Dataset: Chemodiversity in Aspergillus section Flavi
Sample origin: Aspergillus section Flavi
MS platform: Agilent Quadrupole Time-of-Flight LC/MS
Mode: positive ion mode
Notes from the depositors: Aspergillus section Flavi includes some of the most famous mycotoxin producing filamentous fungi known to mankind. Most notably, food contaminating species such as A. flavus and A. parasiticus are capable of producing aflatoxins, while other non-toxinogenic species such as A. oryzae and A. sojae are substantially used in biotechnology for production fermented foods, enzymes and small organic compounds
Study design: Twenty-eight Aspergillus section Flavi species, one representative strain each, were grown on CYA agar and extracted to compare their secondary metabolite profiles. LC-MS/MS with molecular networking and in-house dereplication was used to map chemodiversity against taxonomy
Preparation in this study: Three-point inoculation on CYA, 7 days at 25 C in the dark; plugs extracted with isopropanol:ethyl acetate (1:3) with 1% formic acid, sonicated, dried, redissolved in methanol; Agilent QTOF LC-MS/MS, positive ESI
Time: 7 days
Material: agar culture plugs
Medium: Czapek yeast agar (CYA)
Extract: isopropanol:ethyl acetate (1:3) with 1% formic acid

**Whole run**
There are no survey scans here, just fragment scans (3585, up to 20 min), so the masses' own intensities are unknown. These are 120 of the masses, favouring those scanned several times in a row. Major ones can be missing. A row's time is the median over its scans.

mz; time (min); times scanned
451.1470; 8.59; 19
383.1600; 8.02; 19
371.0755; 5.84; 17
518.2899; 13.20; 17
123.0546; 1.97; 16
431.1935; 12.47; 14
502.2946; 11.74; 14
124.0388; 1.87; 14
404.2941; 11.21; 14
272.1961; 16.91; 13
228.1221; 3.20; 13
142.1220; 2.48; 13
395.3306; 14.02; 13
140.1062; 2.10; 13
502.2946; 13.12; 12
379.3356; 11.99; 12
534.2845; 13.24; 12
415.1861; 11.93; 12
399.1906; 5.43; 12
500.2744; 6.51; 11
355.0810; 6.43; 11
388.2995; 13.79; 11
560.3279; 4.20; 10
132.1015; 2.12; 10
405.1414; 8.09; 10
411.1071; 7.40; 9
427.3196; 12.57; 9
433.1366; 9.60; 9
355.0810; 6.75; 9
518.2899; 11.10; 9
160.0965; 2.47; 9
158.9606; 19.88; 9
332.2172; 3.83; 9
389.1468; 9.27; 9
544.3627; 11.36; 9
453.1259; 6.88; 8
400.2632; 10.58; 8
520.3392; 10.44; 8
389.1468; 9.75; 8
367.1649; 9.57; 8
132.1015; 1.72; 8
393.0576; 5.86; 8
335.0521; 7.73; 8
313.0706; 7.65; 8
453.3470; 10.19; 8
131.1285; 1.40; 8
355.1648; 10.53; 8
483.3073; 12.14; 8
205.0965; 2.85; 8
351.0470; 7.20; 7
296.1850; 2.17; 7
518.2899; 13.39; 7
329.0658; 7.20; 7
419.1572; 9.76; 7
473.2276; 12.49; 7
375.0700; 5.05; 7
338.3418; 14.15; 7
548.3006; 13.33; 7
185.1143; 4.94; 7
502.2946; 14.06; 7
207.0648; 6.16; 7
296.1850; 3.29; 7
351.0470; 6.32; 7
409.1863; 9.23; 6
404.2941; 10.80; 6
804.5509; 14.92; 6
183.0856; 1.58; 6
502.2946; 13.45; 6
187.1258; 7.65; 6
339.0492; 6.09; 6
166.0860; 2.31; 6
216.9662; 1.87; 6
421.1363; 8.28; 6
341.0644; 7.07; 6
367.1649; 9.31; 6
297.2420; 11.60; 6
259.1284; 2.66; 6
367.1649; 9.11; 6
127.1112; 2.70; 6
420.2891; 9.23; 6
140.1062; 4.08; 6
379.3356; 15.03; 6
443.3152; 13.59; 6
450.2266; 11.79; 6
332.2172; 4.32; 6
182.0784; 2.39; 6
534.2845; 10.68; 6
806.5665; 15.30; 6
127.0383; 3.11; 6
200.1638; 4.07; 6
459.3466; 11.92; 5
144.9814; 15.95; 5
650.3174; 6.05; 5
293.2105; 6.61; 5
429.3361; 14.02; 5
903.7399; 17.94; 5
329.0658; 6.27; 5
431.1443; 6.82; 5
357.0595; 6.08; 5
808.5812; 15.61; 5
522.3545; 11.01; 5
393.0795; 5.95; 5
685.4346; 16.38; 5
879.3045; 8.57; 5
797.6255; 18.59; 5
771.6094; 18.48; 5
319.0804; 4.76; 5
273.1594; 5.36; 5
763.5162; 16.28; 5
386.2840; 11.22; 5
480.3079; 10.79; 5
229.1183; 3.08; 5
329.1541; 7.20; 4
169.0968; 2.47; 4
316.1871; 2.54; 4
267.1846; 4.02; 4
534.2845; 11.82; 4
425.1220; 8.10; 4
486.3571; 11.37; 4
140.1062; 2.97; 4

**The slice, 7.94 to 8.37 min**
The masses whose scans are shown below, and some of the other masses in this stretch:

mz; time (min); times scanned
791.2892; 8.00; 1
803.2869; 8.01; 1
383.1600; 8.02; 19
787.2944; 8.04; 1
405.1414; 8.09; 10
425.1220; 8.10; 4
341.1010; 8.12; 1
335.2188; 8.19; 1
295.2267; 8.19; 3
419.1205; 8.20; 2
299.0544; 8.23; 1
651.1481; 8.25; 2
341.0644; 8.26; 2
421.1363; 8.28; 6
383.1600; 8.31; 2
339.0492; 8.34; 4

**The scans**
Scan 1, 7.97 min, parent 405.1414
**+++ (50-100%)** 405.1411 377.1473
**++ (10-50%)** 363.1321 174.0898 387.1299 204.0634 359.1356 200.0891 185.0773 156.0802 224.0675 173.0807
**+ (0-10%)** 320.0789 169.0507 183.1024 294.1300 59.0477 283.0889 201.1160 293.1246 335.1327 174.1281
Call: The ion is C21H22N2NaO5+. Another ion of the same compound would help confirm this. Confidence 0.98.
Peak assignments: 156.0802 C11H10N+; 169.0507 C11H7NO+•; 173.0807 C8H13O4+; 174.0898 C11H12NO+; 174.1281 C12H16N+; 185.0773 C7H14NaO4+; 200.0891 C7H15NNaO4+; 204.0634 C9H11NNaO3+; 224.0675 C12H11NNaO2+ (C9H11NO3 lost); 293.1246 C16H18N2NaO2+ (C5H4O3 lost); 359.1356 C20H20N2NaO3+ (CH2O2 lost); 377.1473 C20H22N2NaO4+ (CO lost); 387.1299 C21H20N2NaO4+ (H2O lost); 405.1411 C21H22N2NaO5+ precursor

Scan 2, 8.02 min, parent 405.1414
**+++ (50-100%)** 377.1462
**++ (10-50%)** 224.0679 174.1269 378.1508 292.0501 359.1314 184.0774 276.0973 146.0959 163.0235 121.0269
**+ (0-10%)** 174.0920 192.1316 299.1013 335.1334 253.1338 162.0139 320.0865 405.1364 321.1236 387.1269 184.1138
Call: The ion is C21H22N2NaO5+. Another ion of the same compound would help confirm this. Confidence 0.98.
Peak assignments: 121.0269 C7H5O2+; 146.0959 C10H12N+; 163.0235 C6H6NNaO3+•; 174.0920 C11H12NO+; 174.1269 C12H16N+; 224.0679 C12H11NNaO2+ (C9H11NO3 lost); 253.1338 C16H17N2O+ (C5H5NaO4 lost); 276.0973 C16H15NNaO2+ (C5H7NO3 lost); 320.0865 C17H15NNaO4+ (C4H7NO lost); 321.1236 C19H17N2O3+ (C2H5NaO2 lost); 335.1334 C18H20N2NaO3+ (C3H2O2 lost); 377.1462 C20H22N2NaO4+ (CO lost); 405.1364 C21H22N2NaO5+ precursor

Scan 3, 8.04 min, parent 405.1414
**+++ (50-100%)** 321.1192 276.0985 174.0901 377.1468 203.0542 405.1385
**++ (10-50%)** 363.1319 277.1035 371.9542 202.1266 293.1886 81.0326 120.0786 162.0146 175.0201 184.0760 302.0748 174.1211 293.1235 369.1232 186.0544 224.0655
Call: Likely formula C21H22N2O5 ([M+Na]+, ion C21H22N2NaO5+). Another ion of the same compound would help confirm this. Confidence 0.91.
Peak assignments: 81.0326 C5H5O+; 120.0786 C6H11NNa+; 162.0146 C6H5NNaO3+; 174.0901 C11H12NO+; 184.0760 C12H10NO+; 186.0544 C11H8NO2+; 203.0542 C9H10NNaO3+•; 276.0985 C16H15NNaO2+ (C5H7NO3 lost); 293.1235 C16H18N2NaO2+ (C5H4O3 lost); 321.1192 C17H18N2NaO3+ (C4H4O2 lost); 377.1468 C20H22N2NaO4+ (CO lost); 405.1385 C21H22N2NaO5+ precursor

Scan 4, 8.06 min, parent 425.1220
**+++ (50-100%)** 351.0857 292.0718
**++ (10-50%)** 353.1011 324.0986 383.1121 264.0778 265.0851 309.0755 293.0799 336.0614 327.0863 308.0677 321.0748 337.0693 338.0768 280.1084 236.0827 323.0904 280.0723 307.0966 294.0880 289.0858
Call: Likely formula C23H20O8 ([M+H]+, ion C23H21O8+). Confidence 0.90.
Candidates for C23H20O8 [M+H]+, with the chance of each: demethylkotanin, COc1cc(C)c2c(OC)cc(=O)oc2c1-c1c(O)cc(C)c2c(OC)cc(=O)oc12, p=0.08; COc1cc(C)c2c(OC)cc(=O)oc2c1-c1c(O)cc2oc(=O)cc(OC)c2c1C, p=0.05; Isokotanin B, COc1cc2oc(=O)cc(OC)c2c(C)c1-c1c(O)cc2oc(=O)cc(OC)c2c1C, p=0.04; something else, p=0.83
Peak assignments: 236.0827 C16H12O2+•; 264.0778 C17H12O3+•; 265.0851 C17H13O3+ (C6H8O5 lost); 280.0723 C17H12O4+•; 280.1084 C18H16O3+•; 289.0858 C19H13O3+ (C4H8O5 lost); 292.0718 C18H12O4+•; 293.0799 C18H13O4+ (C5H8O4 lost); 294.0880 C18H14O4+•; 307.0966 C19H15O4+ (C4H6O4 lost); 308.0677 C18H12O5+•; 309.0755 C18H13O5+ (C5H8O3 lost); 321.0748 C19H13O5+ (C4H8O3 lost); 323.0904 C19H15O5+ (C4H6O3 lost); 324.0986 C19H16O5+•; 327.0863 C18H15O6+ (C5H6O2 lost); 336.0614 C19H12O6+•; 337.0693 C19H13O6+ (C4H8O2 lost); 338.0768 C19H14O6+•; 351.0857 C20H15O6+ (C3H6O2 lost); 353.1011 C20H17O6+ (C3H4O2 lost); 383.1121 C21H19O7+ (C2H2O lost)

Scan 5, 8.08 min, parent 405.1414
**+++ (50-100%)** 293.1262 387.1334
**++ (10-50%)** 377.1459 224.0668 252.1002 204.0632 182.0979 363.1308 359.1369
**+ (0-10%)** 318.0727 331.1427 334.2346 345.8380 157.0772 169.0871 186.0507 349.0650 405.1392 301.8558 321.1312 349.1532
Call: Likely formula C21H22N2O5 ([M+Na]+, ion C21H22N2NaO5+). Another ion of the same compound would help confirm this. Confidence 0.91.
Peak assignments: 186.0507 C9H9NNaO2+; 204.0632 C9H11NNaO3+; 224.0668 C12H11NNaO2+ (C9H11NO3 lost); 318.0727 C17H13NNaO4+ (C4H9NO lost); 359.1369 C20H20N2NaO3+ (CH2O2 lost); 363.1308 C19H20N2NaO4+ (C2H2O lost); 377.1459 C20H22N2NaO4+ (CO lost); 405.1392 C21H22N2NaO5+ precursor

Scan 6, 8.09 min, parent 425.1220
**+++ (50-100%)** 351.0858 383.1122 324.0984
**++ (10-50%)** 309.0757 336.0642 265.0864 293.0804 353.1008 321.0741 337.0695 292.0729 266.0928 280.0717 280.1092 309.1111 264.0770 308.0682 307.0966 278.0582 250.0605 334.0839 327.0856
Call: The ion is C23H21O8+. Confidence 0.99.
Peak assignments: 250.0605 C16H10O3+•; 264.0770 C17H12O3+•; 265.0864 C17H13O3+ (C6H8O5 lost); 266.0928 C17H14O3+•; 278.0582 C17H10O4+•; 280.0717 C17H12O4+•; 280.1092 C18H16O3+•; 292.0729 C18H12O4+•; 293.0804 C18H13O4+ (C5H8O4 lost); 307.0966 C19H15O4+ (C4H6O4 lost); 308.0682 C18H12O5+•; 309.0757 C18H13O5+ (C5H8O3 lost); 309.1111 C19H17O4+ (C4H4O4 lost); 321.0741 C19H13O5+ (C4H8O3 lost); 324.0984 C19H16O5+•; 327.0856 C18H15O6+ (C5H6O2 lost); 334.0839 C20H14O5+•; 336.0642 C19H12O6+•; 337.0695 C19H13O6+ (C4H8O2 lost); 351.0858 C20H15O6+ (C3H6O2 lost); 353.1008 C20H17O6+ (C3H4O2 lost); 383.1122 C21H19O7+ (C2H2O lost)

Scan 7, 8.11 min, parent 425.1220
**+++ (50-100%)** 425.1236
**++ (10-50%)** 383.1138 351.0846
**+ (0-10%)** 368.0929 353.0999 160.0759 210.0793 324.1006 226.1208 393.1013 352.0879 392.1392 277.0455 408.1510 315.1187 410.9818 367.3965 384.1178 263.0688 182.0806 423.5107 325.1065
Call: Likely formula C23H20O8 ([M+H]+, ion C23H21O8+). Confidence 0.84.
Candidates for C23H20O8 [M+H]+, with the chance of each: Isokotanin B, COc1cc2oc(=O)cc(OC)c2c(C)c1-c1c(O)cc2oc(=O)cc(OC)c2c1C, p=0.08; COc1cc(C)c2c(O)cc(=O)oc2c1-c1c(OC)cc(C)c2c(OC)cc(=O)oc12 (in silico), p=0.04; something else, p=0.88
Peak assignments: 263.0688 C17H11O3+ (C6H10O5 lost); 324.1006 C19H16O5+•; 351.0846 C20H15O6+ (C3H6O2 lost); 353.0999 C20H17O6+ (C3H4O2 lost); 383.1138 C21H19O7+ (C2H2O lost); 425.1236 C23H21O8+ precursor

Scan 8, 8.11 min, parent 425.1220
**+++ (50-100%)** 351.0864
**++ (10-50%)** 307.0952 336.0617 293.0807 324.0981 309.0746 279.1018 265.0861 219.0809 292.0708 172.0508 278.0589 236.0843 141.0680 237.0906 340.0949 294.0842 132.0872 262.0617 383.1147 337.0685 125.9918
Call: Likely formula C23H20O8 ([M+H]+, ion C23H21O8+). Confidence 0.92.
Candidates for C23H20O8 [M+H]+, with the chance of each: demethylkotanin, COc1cc(C)c2c(OC)cc(=O)oc2c1-c1c(O)cc(C)c2c(OC)cc(=O)oc12, p=0.16; COc1cc(C)c2c(OC)cc(=O)oc2c1-c1c(O)cc2oc(=O)cc(OC)c2c1C, p=0.06; Isokotanin B, COc1cc2oc(=O)cc(OC)c2c(C)c1-c1c(O)cc2oc(=O)cc(OC)c2c1C, p=0.05; something else, p=0.73
Peak assignments: 172.0508 C11H8O2+•; 219.0809 C16H11O+; 237.0906 C16H13O2+ (C7H8O6 lost); 262.0617 C17H10O3+•; 265.0861 C17H13O3+ (C6H8O5 lost); 279.1018 C18H15O3+ (C5H6O5 lost); 292.0708 C18H12O4+•; 293.0807 C18H13O4+ (C5H8O4 lost); 307.0952 C19H15O4+ (C4H6O4 lost); 309.0746 C18H13O5+ (C5H8O3 lost); 324.0981 C19H16O5+•; 336.0617 C19H12O6+•; 337.0685 C19H13O6+ (C4H8O2 lost); 340.0949 C19H16O6+•; 351.0864 C20H15O6+ (C3H6O2 lost)

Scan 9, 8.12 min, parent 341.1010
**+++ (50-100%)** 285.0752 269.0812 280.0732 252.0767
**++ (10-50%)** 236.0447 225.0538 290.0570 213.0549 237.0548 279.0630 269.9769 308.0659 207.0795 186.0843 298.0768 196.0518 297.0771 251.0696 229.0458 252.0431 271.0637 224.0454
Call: Likely formula C19H16O6 ([M+H]+, ion C19H17O6+). Confidence 0.92.
Candidates for C19H16O6 [M+H]+, with the chance of each: 8-O-Methyldihydrosterigmatocystin, COc1cccc2oc3c4c(cc(OC)c3c(=O)c12)OC1OCCC41, p=0.41; C=Cc1c(OC)cc2c(c1O)C(=O)c1c(cc(OC)c(C)c1O)C2=O, p=0.03; something else, p=0.56
Peak assignments: 196.0518 C13H8O2+•; 207.0795 C15H11O+ (C4H6O5 lost); 213.0549 C13H9O3+ (C6H8O3 lost); 224.0454 C14H8O3+•; 225.0538 C14H9O3+ (C5H8O3 lost); 236.0447 C15H8O3+•; 237.0548 C15H9O3+ (C4H8O3 lost); 251.0696 C16H11O3+ (C3H6O3 lost); 252.0767 C16H12O3+•; 269.0812 C16H13O4+ (C3H4O2 lost); 279.0630 C17H11O4+ (C2H6O2 lost); 280.0732 C17H12O4+•; 285.0752 C16H13O5+ (C3H4O lost); 290.0570 C18H10O4+•; 308.0659 C18H12O5+•

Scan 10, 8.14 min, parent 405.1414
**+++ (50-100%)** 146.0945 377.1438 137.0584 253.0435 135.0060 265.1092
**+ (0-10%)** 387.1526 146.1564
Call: Likely formula C21H22N2O5 ([M+Na]+, ion C21H22N2NaO5+). Another ion of the same compound would help confirm this. Confidence 0.90.
Peak assignments: 135.0060 C5H4NaO3+; 137.0584 C8H9O2+; 146.0945 C8H13NNa+; 265.1092 C17H15NO2+•; 377.1438 C20H22N2NaO4+ (CO lost)

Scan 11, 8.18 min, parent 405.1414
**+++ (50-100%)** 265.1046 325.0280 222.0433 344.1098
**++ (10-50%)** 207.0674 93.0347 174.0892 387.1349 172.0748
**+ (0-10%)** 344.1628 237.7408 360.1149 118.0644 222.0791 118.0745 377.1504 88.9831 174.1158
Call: The ion is C21H22N2NaO5+. Another ion of the same compound would help confirm this.

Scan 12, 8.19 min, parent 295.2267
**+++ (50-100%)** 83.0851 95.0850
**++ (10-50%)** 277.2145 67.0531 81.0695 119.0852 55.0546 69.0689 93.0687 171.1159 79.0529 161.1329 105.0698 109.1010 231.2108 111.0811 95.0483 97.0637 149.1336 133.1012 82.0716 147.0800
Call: Best ion formula, uncertain: C18H31O3+. Confidence 0.80.
Peak assignments: 55.0546 C4H7+; 67.0531 C5H7+; 69.0689 C5H9+; 79.0529 C6H7+; 81.0695 C6H9+; 83.0851 C6H11+; 93.0687 C7H9+; 95.0483 C6H7O+; 95.0850 C7H11+; 97.0637 C6H9O+ (C12H22O2 lost); 105.0698 C8H9+ (C10H22O3 lost); 109.1010 C8H13+ (C10H18O3 lost); 111.0811 C7H11O+ (C11H20O2 lost); 119.0852 C9H11+ (C9H20O3 lost); 133.1012 C10H13+ (C8H18O3 lost); 147.0800 C10H11O+; 161.1329 C12H17+ (C6H14O3 lost); 231.2108 C17H27+ (CH2O2 + H2O lost); 277.2145 C18H29O2+ (H2O lost)

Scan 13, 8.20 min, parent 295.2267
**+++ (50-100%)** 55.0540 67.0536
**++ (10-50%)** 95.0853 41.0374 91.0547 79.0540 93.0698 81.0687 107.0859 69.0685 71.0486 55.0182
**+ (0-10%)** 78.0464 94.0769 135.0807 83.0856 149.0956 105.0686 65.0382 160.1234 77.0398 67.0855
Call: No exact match. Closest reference: FA 18:4 ([M+H]+ 277.2162), shifted by +18.0106 (+H2O). 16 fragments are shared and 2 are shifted. Ion formula C18H31O3+. The link is tentative.
Peak assignments: 55.0182 C3H3O+; 55.0540 C4H7+; 65.0382 C5H5+; 67.0536 C5H7+; 71.0486 C4H7O+; 79.0540 C6H7+; 81.0687 C6H9+; 83.0856 C6H11+; 91.0547 C7H7+; 93.0698 C7H9+; 95.0853 C7H11+; 105.0686 C8H9+ (C10H22O3 lost); 107.0859 C8H11+ (C10H20O3 lost); 135.0807 C9H11O+ (C9H20O2 lost); 149.0956 C10H13O+ (C8H18O2 lost)

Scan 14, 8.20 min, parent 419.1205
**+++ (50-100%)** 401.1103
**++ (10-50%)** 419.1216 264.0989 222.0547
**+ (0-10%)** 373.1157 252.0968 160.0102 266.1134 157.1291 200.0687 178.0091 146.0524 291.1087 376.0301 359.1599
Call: Likely formula C21H20N2O6 ([M+Na]+, ion C21H20N2NaO6+). Another ion of the same compound would help confirm this. Confidence 0.84.
Peak assignments: 222.0547 C14H8NO2+ (C7H12NNaO4 lost); 264.0989 C15H15NNaO2+ (C6H5NO4 lost); 266.1134 C15H17NNaO2+ (C6H3NO4 lost); 291.1087 C16H16N2NaO2+ (C5H4O4 lost); 373.1157 C20H18N2NaO4+ (CH2O2 lost); 401.1103 C21H18N2NaO5+ (H2O lost); 419.1216 C21H20N2NaO6+ precursor

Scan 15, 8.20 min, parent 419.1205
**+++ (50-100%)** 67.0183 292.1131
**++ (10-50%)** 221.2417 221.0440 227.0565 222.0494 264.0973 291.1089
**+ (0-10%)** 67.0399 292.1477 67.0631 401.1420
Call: Likely formula C21H20N2O6 ([M+Na]+, ion C21H20N2NaO6+). Another ion of the same compound would help confirm this. Confidence 0.80.
Peak assignments: 67.0183 C4H3O+; 221.0440 C11H9O5+ (C10H11N2NaO lost); 222.0494 C9H11NaO5+•; 227.0565 C14H8N2Na+ (C7H12O6 lost); 264.0973 C15H15NNaO2+ (C6H5NO4 lost); 291.1089 C16H16N2NaO2+ (C5H4O4 lost)

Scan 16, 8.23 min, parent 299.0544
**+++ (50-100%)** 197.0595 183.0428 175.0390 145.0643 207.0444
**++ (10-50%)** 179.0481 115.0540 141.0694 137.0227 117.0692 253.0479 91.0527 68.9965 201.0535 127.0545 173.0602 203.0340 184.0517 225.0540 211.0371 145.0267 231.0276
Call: The ion is C16H11O6+. Confidence 0.99.
Peak assignments: 68.9965 C3HO2+; 115.0540 C9H7+ (C7H4O6 lost); 127.0545 C10H7+ (C6H4O6 lost); 137.0227 C7H5O3+ (C9H6O3 lost); 175.0390 C10H7O3+ (C6H4O3 lost); 179.0481 C13H7O+ (C3H4O5 lost); 183.0428 C12H7O2+ (C4H4O4 lost); 184.0517 C12H8O2+•; 197.0595 C13H9O2+ (C3H2O4 lost); 201.0535 C12H9O3+ (C4H2O3 lost); 203.0340 C11H7O4+ (C5H4O2 lost); 211.0371 C13H7O3+ (C3H4O3 lost); 225.0540 C14H9O3+ (C2H2O3 lost); 231.0276 C12H7O5+ (C4H4O lost); 253.0479 C15H9O4+ (CH2O2 lost)

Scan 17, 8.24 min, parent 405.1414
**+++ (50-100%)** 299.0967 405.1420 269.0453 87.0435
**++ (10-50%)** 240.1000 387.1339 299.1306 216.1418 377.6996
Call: Likely formula C21H22N2O5 ([M+Na]+, ion C21H22N2NaO5+). Another ion of the same compound would help confirm this. Confidence 0.86.
Peak assignments: 87.0435 C4H7O2+; 269.0453 C15H9O5+ (C6H13N2Na lost); 405.1420 C21H22N2NaO5+ precursor

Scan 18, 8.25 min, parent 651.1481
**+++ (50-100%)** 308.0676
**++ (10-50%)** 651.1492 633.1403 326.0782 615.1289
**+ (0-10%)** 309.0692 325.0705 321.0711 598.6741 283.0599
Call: Mass differences fit H2O to 633.1403, 2 H2O to 615.1289.

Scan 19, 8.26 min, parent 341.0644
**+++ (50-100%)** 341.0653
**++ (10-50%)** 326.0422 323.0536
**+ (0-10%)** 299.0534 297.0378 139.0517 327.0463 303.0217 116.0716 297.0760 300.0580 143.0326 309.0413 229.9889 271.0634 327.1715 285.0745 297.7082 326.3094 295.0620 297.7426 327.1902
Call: The ion is C18H13O7+. Confidence 0.95.
Peak assignments: 143.0326 C6H7O4+ (C12H6O3 lost); 285.0745 C16H13O5+ (C2O2 lost); 297.0378 C16H9O6+ (C2H4O lost); 297.0760 C17H13O5+ (CO2 lost); 299.0534 C16H11O6+ (C2H2O lost); 323.0536 C18H11O6+ (H2O lost); 326.0422 C17H10O7+•; 341.0653 C18H13O7+ precursor

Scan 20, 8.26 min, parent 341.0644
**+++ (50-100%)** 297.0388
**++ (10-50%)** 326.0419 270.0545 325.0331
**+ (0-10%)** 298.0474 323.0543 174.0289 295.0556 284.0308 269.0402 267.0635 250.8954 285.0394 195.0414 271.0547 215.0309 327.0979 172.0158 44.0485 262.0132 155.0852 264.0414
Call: Likely formula C18H12O7 ([M+H]+, ion C18H13O7+). Confidence 0.80.
Peak assignments: 267.0635 C16H11O4+ (C2H2O3 lost); 285.0394 C15H9O6+ (C3H4O lost); 297.0388 C16H9O6+ (C2H4O lost); 323.0543 C18H11O6+ (H2O lost); 325.0331 C17H9O7+ (CH4 lost); 326.0419 C17H10O7+•

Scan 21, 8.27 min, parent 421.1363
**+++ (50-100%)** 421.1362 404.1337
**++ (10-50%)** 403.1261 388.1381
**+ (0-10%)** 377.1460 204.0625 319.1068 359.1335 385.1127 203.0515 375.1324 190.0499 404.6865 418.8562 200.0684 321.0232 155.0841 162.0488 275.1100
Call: Likely formula C21H22N2O6 ([M+Na]+, ion C21H22N2NaO6+). Confidence 0.93.
Candidates for C21H22N2O6 [M+Na]+, with the chance of each: COc1ccc2c(c1)N(O)C(=O)C21CC2N=C(C(C)=CC(=O)O)C3CC1OCC23 (in silico), p=0.13; COc1cc(OC)c2c(c1)C13CC4C(COC1=N2)C1CC3[N+]4([O-])CC1=CC(=O)O (in silico), p=0.07; something else, p=0.80
Peak assignments: 204.0625 C9H11NNaO3+; 319.1068 C19H15N2O3+; 377.1460 C20H22N2NaO4+ (CO2 lost); 403.1261 C21H20N2NaO5+ (H2O lost); 404.1337 C21H21N2NaO5+•; 421.1362 C21H22N2NaO6+ precursor

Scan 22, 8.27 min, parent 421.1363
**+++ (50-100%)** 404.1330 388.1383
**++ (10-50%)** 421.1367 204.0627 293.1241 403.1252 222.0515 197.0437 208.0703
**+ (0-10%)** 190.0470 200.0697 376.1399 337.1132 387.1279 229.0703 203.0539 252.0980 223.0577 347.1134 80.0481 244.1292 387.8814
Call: Likely formula C21H22N2O6 ([M+Na]+, ion C21H22N2NaO6+). A better scan would help confirm this. Confidence 0.89.
Candidates for C21H22N2O6 [M+Na]+, with the chance of each: COc1ccc2c(c1)N(O)C(=O)C21CC2N=C(C(C)=CC(=O)O)C3CC1OCC23 (in silico), p=0.11; COc1cc(OC)c2c(c1)C13CC4C(COC1=N2)C1CC3[N+]4([O-])CC1=CC(=O)O (in silico), p=0.07; something else, p=0.82
Peak assignments: 190.0470 C8H9NNaO3+; 197.0437 C9H9O5+; 200.0697 C12H10NO2+; 203.0539 C8H11O6+; 204.0627 C9H11NNaO3+; 222.0515 C12H9NNaO2+ (C9H13NO4 lost); 229.0703 C10H13O6+ (C11H9N2Na lost); 252.0980 C14H15NNaO2+ (C7H7NO4 lost); 293.1241 C16H18N2NaO2+ (C5H4O4 lost); 337.1132 C17H18N2NaO4+ (C4H4O2 lost); 403.1252 C21H20N2NaO5+ (H2O lost); 404.1330 C21H21N2NaO5+•; 421.1367 C21H22N2NaO6+ precursor

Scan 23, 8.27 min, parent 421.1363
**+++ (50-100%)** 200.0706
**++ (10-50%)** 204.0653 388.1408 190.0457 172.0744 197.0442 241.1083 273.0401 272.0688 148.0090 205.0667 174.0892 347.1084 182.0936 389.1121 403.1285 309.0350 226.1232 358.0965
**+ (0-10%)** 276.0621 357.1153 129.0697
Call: Likely formula C21H22N2O6 ([M+Na]+, ion C21H22N2NaO6+). A better scan would help confirm this. Confidence 0.89.
Candidates for C21H22N2O6 [M+Na]+, with the chance of each: COc1ccc2c(c1)N(O)C(=O)C21CC2N=C(C(C)=CC(=O)O)C3CC1OCC23 (in silico), p=0.11; COc1cc(OC)c2c(c1)C13CC4C(COC1=N2)C1CC3[N+]4([O-])CC1=CC(=O)O (in silico), p=0.07; something else, p=0.82
Peak assignments: 129.0697 C10H9+; 172.0744 C11H10NO+; 174.0892 C9H13NNaO+; 182.0936 C11H13NNa+; 190.0457 C8H9NNaO3+; 197.0442 C9H9O5+; 200.0706 C12H10NO2+; 204.0653 C11H10NO3+; 226.1232 C15H16NO+ (C6H6NNaO5 lost); 276.0621 C15H11NNaO3+ (C6H11NO3 lost); 309.0350 C15H10NaO6+ (C6H12N2 lost); 389.1121 C20H18N2NaO5+ (CH4O lost)

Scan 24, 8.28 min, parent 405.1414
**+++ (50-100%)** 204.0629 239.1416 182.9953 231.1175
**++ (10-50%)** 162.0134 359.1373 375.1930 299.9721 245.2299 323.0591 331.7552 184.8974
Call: Likely formula C21H22N2O5 ([M+Na]+, ion C21H22N2NaO5+). Another ion of the same compound would help confirm this. Confidence 0.87.
Peak assignments: 204.0629 C9H11NNaO3+; 231.1175 C18H15+ (C3H7N2NaO5 lost); 359.1373 C20H20N2NaO3+ (CH2O2 lost)

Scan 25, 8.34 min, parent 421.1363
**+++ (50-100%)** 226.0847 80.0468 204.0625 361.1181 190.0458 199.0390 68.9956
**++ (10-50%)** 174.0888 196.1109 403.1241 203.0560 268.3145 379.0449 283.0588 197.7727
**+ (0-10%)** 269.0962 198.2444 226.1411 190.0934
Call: Likely formula C21H22N2O6 ([M+Na]+, ion C21H22N2NaO6+). A better scan would help confirm this. Confidence 0.89.
Candidates for C21H22N2O6 [M+Na]+, with the chance of each: COc1ccc2c(c1)N(O)C(=O)C21CC2N=C(C(C)=CC(=O)O)C3CC1OCC23 (in silico), p=0.11; COc1cc(OC)c2c(c1)C13CC4C(COC1=N2)C1CC3[N+]4([O-])CC1=CC(=O)O (in silico), p=0.07; something else, p=0.82
Peak assignments: 68.9956 CH2NaO2+; 80.0468 C3H7NNa+; 174.0888 C9H13NNaO+; 190.0458 C8H9NNaO3+; 196.1109 C14H14N+; 199.0390 C12H7O3+; 203.0560 C12H8N2Na+; 204.0625 C9H11NNaO3+; 269.0962 C20H13O+; 361.1181 C21H17N2O4+; 403.1241 C21H20N2NaO5+ (H2O lost)

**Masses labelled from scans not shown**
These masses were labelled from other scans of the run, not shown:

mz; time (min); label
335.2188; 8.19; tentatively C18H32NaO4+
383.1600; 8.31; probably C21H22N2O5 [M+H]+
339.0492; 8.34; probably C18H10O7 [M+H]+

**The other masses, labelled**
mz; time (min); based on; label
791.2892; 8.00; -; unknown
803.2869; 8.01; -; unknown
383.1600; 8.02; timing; probably [M+H]+ of the molecule that gives 405.1414 (C21H22N2O5)
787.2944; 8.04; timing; probably [2M+Na]+ of the molecule that gives 405.1414 (C21H22N2O5)
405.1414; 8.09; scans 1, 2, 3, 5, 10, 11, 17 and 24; probably C21H22N2O5 [M+Na]+
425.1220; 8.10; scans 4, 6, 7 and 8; probably C23H20O8 [M+H]+
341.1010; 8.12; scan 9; probably C19H16O6 [M+H]+
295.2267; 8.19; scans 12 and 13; tentatively C18H31O3+
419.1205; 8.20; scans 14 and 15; probably C21H20N2O6 [M+Na]+
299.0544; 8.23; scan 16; C16H11O6+
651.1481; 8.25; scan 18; unknown
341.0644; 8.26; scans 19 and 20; probably C18H12O7 [M+H]+
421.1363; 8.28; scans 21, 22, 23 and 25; probably C21H22N2O6 [M+Na]+

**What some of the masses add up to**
- At 8.09 min, 3 masses probably come from one molecule, C21H22N2O5: 405.1414 [M+Na]+, 383.1600 [M+H]+ and 787.2944 [2M+Na]+.